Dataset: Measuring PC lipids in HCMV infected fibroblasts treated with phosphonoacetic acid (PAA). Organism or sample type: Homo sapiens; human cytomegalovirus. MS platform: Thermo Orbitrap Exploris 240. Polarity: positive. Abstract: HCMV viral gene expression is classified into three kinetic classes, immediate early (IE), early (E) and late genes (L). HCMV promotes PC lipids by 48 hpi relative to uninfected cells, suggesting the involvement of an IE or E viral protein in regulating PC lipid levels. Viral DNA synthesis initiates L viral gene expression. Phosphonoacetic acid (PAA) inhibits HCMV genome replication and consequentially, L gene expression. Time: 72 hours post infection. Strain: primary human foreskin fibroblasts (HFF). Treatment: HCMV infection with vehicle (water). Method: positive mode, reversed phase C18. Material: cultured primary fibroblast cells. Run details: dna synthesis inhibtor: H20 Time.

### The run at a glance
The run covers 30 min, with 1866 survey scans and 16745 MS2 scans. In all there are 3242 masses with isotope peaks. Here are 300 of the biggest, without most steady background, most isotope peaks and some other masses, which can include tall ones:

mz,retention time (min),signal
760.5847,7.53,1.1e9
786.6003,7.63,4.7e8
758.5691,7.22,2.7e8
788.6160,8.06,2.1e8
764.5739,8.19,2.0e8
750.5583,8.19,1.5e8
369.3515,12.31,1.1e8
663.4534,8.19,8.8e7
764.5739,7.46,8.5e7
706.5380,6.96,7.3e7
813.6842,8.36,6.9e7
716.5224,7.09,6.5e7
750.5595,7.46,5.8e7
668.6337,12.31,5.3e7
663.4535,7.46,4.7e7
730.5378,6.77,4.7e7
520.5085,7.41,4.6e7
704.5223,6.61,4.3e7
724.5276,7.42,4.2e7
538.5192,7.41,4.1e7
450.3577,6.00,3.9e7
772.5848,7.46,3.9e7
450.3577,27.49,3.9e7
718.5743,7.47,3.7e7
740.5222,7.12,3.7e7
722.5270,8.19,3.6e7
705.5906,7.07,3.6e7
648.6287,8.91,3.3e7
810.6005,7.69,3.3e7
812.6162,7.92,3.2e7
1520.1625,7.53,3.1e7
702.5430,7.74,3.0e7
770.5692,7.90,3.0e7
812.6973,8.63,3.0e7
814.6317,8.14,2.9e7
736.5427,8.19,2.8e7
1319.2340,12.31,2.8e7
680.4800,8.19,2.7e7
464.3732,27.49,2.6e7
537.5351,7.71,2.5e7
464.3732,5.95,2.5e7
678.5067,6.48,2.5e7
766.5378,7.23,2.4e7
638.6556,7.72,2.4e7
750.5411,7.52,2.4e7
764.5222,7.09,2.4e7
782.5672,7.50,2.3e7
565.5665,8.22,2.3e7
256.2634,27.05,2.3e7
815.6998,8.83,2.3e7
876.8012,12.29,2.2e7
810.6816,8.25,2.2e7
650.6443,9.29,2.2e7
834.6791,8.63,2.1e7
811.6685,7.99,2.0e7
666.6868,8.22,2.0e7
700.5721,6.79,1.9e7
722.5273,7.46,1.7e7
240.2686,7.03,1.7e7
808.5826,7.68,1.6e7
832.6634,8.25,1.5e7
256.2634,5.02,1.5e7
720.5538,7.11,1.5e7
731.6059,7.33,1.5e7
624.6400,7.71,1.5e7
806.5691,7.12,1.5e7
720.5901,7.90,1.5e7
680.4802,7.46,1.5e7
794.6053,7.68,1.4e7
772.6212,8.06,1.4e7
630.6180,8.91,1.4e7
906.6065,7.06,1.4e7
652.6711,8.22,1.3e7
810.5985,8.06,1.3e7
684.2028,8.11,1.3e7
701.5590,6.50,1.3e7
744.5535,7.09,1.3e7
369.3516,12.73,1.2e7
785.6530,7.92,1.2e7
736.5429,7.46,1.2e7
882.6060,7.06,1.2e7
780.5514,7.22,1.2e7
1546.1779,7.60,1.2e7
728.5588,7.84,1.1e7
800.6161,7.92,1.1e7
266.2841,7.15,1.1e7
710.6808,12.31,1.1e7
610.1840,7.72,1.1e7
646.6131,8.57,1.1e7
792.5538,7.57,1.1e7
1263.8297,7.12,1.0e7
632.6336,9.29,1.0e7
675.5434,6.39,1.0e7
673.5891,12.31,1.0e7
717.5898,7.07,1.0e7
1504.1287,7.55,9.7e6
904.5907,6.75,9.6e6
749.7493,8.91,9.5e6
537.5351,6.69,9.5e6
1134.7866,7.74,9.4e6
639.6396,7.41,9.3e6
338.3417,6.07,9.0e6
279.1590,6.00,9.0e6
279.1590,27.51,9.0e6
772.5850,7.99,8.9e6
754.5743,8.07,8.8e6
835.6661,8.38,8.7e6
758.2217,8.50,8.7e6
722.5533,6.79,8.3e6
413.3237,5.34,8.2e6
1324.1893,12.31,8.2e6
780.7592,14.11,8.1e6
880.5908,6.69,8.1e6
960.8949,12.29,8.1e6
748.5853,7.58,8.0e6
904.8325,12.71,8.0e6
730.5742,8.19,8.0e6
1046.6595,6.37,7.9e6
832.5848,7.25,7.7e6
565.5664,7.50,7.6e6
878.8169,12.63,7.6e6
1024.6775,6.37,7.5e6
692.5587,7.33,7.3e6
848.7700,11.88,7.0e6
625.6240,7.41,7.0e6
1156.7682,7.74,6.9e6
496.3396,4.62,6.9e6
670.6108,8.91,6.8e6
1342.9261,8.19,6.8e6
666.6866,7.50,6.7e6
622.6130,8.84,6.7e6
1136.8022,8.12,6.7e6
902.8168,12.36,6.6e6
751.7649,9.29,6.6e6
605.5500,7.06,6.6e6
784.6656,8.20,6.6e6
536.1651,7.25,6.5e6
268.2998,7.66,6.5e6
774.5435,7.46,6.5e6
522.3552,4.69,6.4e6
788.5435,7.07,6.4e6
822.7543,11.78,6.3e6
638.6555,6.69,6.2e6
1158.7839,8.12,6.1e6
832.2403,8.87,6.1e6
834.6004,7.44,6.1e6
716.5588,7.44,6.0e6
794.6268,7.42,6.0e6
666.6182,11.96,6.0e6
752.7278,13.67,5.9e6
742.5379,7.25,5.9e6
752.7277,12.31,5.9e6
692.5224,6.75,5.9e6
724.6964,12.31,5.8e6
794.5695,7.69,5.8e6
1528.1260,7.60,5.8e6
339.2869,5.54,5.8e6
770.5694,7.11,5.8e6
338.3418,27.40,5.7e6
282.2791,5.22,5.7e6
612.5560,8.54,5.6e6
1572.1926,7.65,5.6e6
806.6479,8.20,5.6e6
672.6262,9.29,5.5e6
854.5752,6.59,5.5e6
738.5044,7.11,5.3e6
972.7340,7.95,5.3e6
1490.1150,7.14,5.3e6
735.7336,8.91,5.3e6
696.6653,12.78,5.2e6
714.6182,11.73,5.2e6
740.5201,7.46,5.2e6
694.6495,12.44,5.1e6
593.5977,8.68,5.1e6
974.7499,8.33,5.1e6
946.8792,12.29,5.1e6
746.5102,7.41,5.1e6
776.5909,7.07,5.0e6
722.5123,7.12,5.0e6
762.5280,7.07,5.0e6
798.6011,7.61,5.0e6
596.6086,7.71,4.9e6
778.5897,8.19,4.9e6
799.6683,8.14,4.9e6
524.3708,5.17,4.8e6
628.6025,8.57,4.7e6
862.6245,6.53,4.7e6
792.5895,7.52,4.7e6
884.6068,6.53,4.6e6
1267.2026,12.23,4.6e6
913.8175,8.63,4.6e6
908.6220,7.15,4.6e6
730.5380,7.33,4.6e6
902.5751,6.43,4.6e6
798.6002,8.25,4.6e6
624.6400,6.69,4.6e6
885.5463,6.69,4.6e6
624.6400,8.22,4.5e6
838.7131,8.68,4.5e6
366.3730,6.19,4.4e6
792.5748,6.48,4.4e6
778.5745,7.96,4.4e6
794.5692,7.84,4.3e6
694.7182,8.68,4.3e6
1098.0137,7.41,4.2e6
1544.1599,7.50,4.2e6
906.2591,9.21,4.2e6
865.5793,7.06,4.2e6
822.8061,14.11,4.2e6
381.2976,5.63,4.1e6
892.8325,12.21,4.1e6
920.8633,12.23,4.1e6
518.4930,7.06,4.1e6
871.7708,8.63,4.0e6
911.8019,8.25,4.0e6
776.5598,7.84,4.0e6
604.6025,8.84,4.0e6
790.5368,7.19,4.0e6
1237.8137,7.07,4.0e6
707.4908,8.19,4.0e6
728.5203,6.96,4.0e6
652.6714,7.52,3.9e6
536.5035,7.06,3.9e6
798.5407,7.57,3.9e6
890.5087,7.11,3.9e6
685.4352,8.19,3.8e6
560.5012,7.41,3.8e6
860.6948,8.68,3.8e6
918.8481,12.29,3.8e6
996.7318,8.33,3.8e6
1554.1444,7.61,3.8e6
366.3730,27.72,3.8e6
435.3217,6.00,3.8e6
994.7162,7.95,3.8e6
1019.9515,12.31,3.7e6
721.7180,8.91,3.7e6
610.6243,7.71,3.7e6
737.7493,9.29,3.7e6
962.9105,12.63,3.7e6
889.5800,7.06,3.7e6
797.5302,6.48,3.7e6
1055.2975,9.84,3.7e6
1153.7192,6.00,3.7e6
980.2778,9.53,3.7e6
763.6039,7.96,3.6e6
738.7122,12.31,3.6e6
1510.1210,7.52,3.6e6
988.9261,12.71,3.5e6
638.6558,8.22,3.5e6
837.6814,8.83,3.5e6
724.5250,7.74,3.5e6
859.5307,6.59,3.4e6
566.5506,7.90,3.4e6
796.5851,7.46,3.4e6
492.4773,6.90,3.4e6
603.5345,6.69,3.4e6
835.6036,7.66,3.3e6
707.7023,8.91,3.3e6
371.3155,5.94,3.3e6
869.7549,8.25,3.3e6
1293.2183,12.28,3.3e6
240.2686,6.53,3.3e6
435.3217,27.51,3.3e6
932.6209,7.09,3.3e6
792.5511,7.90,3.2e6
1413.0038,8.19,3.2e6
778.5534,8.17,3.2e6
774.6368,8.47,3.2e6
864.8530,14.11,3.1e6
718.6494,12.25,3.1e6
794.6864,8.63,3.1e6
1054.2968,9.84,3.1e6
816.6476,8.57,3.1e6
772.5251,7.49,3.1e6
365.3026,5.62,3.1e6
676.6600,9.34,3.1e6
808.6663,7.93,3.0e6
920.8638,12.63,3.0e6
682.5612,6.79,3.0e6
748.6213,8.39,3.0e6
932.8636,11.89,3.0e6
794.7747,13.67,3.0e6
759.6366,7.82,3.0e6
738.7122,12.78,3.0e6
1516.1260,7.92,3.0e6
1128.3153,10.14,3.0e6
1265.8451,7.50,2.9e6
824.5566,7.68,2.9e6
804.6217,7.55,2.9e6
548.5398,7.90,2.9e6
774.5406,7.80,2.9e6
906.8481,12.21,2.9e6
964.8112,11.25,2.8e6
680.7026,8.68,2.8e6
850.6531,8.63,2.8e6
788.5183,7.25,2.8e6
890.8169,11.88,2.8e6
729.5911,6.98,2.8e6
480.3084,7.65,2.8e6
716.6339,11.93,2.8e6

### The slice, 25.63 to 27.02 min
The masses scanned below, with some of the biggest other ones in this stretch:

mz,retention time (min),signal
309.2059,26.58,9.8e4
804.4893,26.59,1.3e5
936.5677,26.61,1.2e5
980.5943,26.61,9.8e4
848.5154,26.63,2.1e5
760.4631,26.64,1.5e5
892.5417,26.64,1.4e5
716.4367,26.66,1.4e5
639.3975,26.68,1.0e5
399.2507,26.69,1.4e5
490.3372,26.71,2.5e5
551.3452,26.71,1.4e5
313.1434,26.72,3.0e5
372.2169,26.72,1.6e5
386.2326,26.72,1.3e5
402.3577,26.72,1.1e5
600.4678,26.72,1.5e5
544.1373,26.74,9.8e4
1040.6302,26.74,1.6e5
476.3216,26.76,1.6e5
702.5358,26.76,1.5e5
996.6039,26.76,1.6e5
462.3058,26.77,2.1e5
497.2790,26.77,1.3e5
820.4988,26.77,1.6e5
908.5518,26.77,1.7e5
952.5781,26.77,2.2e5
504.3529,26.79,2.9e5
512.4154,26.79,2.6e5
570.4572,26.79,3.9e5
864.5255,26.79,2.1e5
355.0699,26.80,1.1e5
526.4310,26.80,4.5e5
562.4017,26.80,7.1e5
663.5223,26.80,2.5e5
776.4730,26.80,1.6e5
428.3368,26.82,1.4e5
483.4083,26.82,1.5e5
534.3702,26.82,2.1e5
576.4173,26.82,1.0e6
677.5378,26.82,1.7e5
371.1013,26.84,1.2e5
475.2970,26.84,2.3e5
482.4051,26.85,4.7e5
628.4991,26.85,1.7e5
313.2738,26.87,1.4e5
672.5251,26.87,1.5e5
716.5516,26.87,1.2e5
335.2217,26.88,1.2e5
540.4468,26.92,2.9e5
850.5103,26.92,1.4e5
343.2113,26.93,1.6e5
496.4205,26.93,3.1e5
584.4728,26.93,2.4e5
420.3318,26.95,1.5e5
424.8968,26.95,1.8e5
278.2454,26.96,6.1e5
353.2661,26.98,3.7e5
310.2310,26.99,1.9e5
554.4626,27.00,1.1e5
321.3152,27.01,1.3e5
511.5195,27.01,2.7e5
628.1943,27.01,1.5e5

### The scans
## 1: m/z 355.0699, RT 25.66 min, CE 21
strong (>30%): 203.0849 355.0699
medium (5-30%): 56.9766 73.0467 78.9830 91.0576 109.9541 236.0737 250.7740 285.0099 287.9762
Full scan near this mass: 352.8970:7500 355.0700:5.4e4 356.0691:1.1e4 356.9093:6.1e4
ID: Reads as siloxane background ion.

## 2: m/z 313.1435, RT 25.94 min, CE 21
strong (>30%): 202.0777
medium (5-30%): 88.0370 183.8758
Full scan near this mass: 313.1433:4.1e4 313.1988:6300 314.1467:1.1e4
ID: Best ion formula, uncertain: C19H21O4+.
Peak assignments:
  202.0777 = C16H10+•

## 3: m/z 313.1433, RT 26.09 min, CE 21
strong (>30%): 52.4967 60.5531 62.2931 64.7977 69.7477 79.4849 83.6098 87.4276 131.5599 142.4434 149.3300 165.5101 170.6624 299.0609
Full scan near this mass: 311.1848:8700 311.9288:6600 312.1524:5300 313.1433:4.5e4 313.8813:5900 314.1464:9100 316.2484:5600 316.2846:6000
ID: Best ion formula, uncertain: C19H21O4+. A better scan would help confirm this. Much of the strong signal is not assigned to this ion.

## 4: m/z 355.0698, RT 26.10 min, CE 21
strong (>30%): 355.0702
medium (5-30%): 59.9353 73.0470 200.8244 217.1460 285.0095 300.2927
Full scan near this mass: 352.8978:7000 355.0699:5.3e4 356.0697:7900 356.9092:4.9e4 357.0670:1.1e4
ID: Reads as siloxane background ion. A better scan would help confirm this.

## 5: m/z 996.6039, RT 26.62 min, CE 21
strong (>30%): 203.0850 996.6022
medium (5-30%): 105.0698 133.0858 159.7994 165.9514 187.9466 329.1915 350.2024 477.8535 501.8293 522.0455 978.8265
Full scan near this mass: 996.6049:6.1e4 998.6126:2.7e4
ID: No confident formula. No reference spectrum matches.

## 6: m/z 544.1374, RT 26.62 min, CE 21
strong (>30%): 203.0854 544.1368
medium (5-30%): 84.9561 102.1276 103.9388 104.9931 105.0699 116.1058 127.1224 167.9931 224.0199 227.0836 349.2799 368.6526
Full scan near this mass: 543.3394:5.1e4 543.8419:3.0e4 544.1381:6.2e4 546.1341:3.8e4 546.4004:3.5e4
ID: No confident formula. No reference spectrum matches.

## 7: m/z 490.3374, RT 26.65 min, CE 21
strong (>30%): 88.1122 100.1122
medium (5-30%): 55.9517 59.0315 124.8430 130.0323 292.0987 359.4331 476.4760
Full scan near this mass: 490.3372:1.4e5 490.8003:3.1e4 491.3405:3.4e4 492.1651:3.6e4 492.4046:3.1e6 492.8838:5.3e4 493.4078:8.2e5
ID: Tentative formulas, best first: C25H48NO8+, score 0.11. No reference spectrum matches.

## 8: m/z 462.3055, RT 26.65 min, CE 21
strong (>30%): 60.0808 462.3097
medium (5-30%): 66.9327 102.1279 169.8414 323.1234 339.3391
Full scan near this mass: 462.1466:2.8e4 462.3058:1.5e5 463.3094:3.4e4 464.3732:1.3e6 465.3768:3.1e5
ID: Tentative formulas, best first: C23H44NO8+, score 0.23. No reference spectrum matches.

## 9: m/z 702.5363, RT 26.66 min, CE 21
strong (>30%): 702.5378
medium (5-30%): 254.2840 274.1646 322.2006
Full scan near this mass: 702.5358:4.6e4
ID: Best ion formula, uncertain: C35H76NO12+. A better scan would help confirm this.
Peak assignments:
  254.2840 = C17H36N+
  274.1646 = C13H24NO5+
  322.2006 = C18H28NO4+
  702.5378 = precursor

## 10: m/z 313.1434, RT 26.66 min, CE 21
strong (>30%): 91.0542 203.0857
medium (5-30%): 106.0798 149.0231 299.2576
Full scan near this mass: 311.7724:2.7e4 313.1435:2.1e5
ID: Ion C19H21O4+, likely [M+H]+ of C19H20O4; structure open.
Peak assignments:
  91.0542 = C7H7+
  149.0231 = C8H5O3+
  203.0857 = C16H11+

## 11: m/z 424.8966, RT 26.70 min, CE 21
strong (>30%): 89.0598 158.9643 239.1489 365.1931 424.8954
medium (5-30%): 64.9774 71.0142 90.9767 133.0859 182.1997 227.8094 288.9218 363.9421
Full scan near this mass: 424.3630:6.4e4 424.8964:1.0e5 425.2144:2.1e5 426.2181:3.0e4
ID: No confident formula. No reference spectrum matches. The spectrum may be mixed.

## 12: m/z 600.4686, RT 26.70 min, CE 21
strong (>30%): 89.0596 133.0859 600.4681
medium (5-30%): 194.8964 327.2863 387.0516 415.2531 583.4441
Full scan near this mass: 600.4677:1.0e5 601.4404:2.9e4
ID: Likely Polidocanol, CCCCCCCCCCCCOCCOCCOCCOCCOCCOCCOCCOCCOCCO or a close isomer (C30H62O10, [M+NH4]+).
Peak assignments:
  89.0596 = C4H9O2+
  133.0859 = C6H13O3+
  415.2531 = C18H39O10+
  600.4681 = precursor

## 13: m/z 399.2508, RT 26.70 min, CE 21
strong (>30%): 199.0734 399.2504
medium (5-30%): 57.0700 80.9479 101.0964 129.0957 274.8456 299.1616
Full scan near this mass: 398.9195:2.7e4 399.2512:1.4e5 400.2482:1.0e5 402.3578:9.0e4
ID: Likely Tri(butoxyethyl)phosphate, CCCCOCCOP(=O)(OCCOCCCC)OCCOCCCC or a close isomer (C18H39O7P, [M+H]+).
Peak assignments:
  57.0700 = C4H9+
  101.0964 = C6H13O+
  199.0734 = C6H16O5P+
  299.1616 = C12H28O6P+
  399.2504 = precursor
Ranked candidates for C18H39O7P [M+H]+:
  Tri(butoxyethyl)phosphate, CCCCOCCOP(=O)(OCCOCCCC)OCCOCCCC, p=0.44
  something else, p=0.56

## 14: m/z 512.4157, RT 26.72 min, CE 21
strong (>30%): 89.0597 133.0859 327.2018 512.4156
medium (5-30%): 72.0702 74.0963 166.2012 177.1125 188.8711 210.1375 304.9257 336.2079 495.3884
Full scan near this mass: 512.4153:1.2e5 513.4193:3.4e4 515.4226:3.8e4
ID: Ion C26H58NO8+, likely [M+NH4]+ of C26H54O8; structure open. Class: Organooxygen compounds.
Peak assignments:
  89.0597 = C4H9O2+
  133.0859 = C6H13O3+
  177.1125 = C8H17O4+
  327.2018 = C14H31O8+
  495.3884 = C26H55O8+ (loss of NH3)
  512.4156 = precursor

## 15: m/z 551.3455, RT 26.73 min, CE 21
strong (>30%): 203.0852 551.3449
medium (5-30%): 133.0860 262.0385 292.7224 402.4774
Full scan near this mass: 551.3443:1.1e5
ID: Tentative formulas, best first: C26H52N2O8P+, score 0.11. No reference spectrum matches.

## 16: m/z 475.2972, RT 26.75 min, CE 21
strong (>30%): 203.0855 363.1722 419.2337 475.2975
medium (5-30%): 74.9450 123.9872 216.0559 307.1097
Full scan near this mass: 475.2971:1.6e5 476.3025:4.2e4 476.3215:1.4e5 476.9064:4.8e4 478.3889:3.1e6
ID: Ion C28H44O4P+, likely [M+H]+ of C28H43O4P; structure open. Class: Organic phosphoric acids and derivatives.
Peak assignments:
  203.0855 = C16H11+
  307.1097 = C16H20O4P+
  363.1722 = C20H28O4P+
  419.2337 = C24H36O4P+ (loss of C4H8)
  475.2975 = precursor
Ranked candidates for C28H43O4P [M+H]+:
  bis(2,4-ditert-butylphenyl) hydrogen phosphate, CC(C)(C)c1ccc(OP(=O)(O)Oc2ccc(C(C)(C)C)cc2C(C)(C)C)c(C(C)(C)C)c1, p=0.54
  something else, p=0.46

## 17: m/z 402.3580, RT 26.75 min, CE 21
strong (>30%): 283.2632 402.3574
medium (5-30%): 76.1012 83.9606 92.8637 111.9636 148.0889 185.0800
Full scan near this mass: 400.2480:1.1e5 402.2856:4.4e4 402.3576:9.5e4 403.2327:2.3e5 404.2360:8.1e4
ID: Best ion formula, uncertain: C23H48NO4+. A better scan would help confirm this.
Peak assignments:
  148.0889 = C10H12O+•
  283.2632 = C18H35O2+
  402.3574 = precursor

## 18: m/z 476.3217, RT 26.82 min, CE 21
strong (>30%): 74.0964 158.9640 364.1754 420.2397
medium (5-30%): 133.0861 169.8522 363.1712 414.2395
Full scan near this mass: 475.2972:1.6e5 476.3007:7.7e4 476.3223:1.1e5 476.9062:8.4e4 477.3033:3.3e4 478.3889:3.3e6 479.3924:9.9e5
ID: No confident formula. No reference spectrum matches. The spectrum may be mixed.

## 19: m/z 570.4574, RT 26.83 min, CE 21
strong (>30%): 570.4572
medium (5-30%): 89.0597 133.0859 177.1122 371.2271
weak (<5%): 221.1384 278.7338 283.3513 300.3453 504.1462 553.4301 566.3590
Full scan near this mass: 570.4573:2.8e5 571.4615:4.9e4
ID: Ion C29H64NO9+, likely [M+NH4]+ of C29H60O9; structure open.
Peak assignments:
  89.0597 = C4H9O2+
  133.0859 = C6H13O3+
  177.1122 = C8H17O4+
  221.1384 = C10H21O5+
  371.2271 = C16H35O9+
  553.4301 = C29H61O9+ (loss of NH3)
  570.4572 = precursor
Ranked candidates for C29H60O9 [M+NH4]+:
  CCCCCCCCCCCC(C)OCCOCCOCCOCCOCCOCCOCCOCCO, p=0.26
  CCCCCCCCCCCCCOCCOCCOCCOCCOCCOCCOCCOCCO, p=0.14
  CCCCCCCCCCC(CC)OCCOCCOCCOCCOCCOCCOCCOCCO (in silico), p=0.04
  CCCCCCC(CCCCCC)OCCOCCOCCOCCOCCOCCOCCOCCO (in silico), p=0.03
  something else, p=0.53

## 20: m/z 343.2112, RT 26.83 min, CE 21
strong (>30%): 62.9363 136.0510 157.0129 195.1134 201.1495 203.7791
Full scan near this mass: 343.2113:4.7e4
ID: Best ion formula, uncertain: C18H31O6+. This ion alone may not settle the call.

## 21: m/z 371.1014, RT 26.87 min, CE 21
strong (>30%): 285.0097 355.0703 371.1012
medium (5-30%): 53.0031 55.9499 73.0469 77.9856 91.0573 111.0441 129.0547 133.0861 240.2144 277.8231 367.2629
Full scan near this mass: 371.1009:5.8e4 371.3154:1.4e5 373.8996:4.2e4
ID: Reads as siloxane background ion. The spectrum may be mixed.

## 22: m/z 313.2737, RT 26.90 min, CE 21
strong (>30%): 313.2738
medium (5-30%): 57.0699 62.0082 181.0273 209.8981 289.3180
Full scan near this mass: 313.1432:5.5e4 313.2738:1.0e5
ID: Best ion formula, uncertain: C19H37O3+. Possibly formed in the source.

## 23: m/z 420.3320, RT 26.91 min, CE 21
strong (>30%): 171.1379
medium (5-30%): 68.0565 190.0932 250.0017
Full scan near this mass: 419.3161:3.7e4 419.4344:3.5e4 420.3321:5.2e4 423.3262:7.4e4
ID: Ion formula C22H46NO6+; adduct and structure open.
Peak assignments:
  171.1379 = C10H19O2+

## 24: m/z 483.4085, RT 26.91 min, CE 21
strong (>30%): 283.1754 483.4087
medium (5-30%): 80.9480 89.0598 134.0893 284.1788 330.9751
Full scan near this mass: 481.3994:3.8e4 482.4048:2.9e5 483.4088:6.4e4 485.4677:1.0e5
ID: Ion formula C25H56NO7+; adduct and structure open. What was isolated is the M+1 isotope of that ion.

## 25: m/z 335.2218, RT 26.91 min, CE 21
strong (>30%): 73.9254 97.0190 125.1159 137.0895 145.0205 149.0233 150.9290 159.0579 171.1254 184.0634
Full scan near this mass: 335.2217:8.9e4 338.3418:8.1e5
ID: Best ion formula, uncertain: C20H31O4+. Much of the strong signal is not assigned to this ion.

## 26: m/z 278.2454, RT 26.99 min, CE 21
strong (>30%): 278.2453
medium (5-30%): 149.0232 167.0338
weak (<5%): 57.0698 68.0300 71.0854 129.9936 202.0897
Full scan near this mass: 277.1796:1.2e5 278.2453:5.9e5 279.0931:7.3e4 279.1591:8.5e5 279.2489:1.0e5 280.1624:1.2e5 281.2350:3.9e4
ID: Best ion formula, uncertain: C16H33NNaO+. This ion alone may not settle the call.

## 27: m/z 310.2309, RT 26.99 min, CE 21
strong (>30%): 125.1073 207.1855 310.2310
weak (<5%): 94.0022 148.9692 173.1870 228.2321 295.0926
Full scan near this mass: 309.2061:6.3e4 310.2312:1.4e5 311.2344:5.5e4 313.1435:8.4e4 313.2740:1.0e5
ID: Best ion formula, uncertain: C17H32N3S+.
Peak assignments:
  125.1073 = C7H13N2+
  207.1855 = C13H23N2+
  310.2310 = precursor

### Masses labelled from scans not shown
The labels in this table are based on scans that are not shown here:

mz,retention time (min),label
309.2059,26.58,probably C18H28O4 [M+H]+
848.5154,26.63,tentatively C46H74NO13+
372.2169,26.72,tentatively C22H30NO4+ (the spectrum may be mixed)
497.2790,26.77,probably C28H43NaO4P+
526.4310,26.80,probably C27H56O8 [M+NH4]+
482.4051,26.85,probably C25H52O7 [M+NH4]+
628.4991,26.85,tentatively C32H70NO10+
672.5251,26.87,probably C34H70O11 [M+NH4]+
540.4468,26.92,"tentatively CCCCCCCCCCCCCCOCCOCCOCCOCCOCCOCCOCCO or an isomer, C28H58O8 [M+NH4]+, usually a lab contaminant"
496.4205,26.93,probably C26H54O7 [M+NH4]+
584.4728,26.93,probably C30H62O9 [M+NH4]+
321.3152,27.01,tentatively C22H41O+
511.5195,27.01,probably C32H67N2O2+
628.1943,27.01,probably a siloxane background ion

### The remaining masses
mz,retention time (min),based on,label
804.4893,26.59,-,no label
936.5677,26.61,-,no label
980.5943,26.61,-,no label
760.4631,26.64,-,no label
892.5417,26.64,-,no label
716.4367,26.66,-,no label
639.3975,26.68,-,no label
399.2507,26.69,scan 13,"likely Tri(butoxyethyl)phosphate or an isomer, C18H39O7P [M+H]+, usually a lab contaminant"
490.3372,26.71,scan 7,no label
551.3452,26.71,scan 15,no label
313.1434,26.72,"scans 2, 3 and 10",probably C19H20O4 [M+H]+
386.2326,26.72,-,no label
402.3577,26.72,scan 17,tentatively C23H48NO4+
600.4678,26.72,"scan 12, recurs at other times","likely Polidocanol or an isomer, C30H62O10 [M+NH4]+, usually a lab contaminant (perhaps background, or a peak's tail)"
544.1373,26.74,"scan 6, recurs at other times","no label (perhaps background, or a peak's tail)"
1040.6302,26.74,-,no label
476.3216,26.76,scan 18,no label
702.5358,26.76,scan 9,tentatively C35H76NO12+
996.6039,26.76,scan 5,no label
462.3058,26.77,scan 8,no label
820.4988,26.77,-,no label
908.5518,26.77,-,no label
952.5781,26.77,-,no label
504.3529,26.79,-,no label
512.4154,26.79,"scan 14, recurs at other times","probably C26H54O8 [M+NH4]+ (perhaps background, or a peak's tail)"
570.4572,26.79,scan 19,probably C29H60O9 [M+NH4]+
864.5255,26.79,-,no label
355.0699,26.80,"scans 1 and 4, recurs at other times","probably a siloxane background ion (perhaps background, or a peak's tail)"
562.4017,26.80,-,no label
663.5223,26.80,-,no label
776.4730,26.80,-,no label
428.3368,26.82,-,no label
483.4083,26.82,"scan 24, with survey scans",probably an isotope peak of 482.4051
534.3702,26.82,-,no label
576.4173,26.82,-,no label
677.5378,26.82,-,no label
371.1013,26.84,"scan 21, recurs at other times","probably a siloxane background ion (perhaps background, or a peak's tail)"
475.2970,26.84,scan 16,probably C28H43O4P [M+H]+
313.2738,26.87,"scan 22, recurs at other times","tentatively C19H37O3+ (perhaps background, or a peak's tail)"
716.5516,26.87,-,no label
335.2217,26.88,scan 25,tentatively C20H31O4+ (the spectrum may be mixed)
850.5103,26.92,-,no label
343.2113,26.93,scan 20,tentatively C18H31O6+
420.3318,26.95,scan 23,C22H46NO6+
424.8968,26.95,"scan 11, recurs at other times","no label (perhaps background, or a peak's tail)"
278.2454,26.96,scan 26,tentatively C16H33NNaO+
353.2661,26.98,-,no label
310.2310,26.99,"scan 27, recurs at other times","tentatively C17H32N3S+ (perhaps background, or a peak's tail)"
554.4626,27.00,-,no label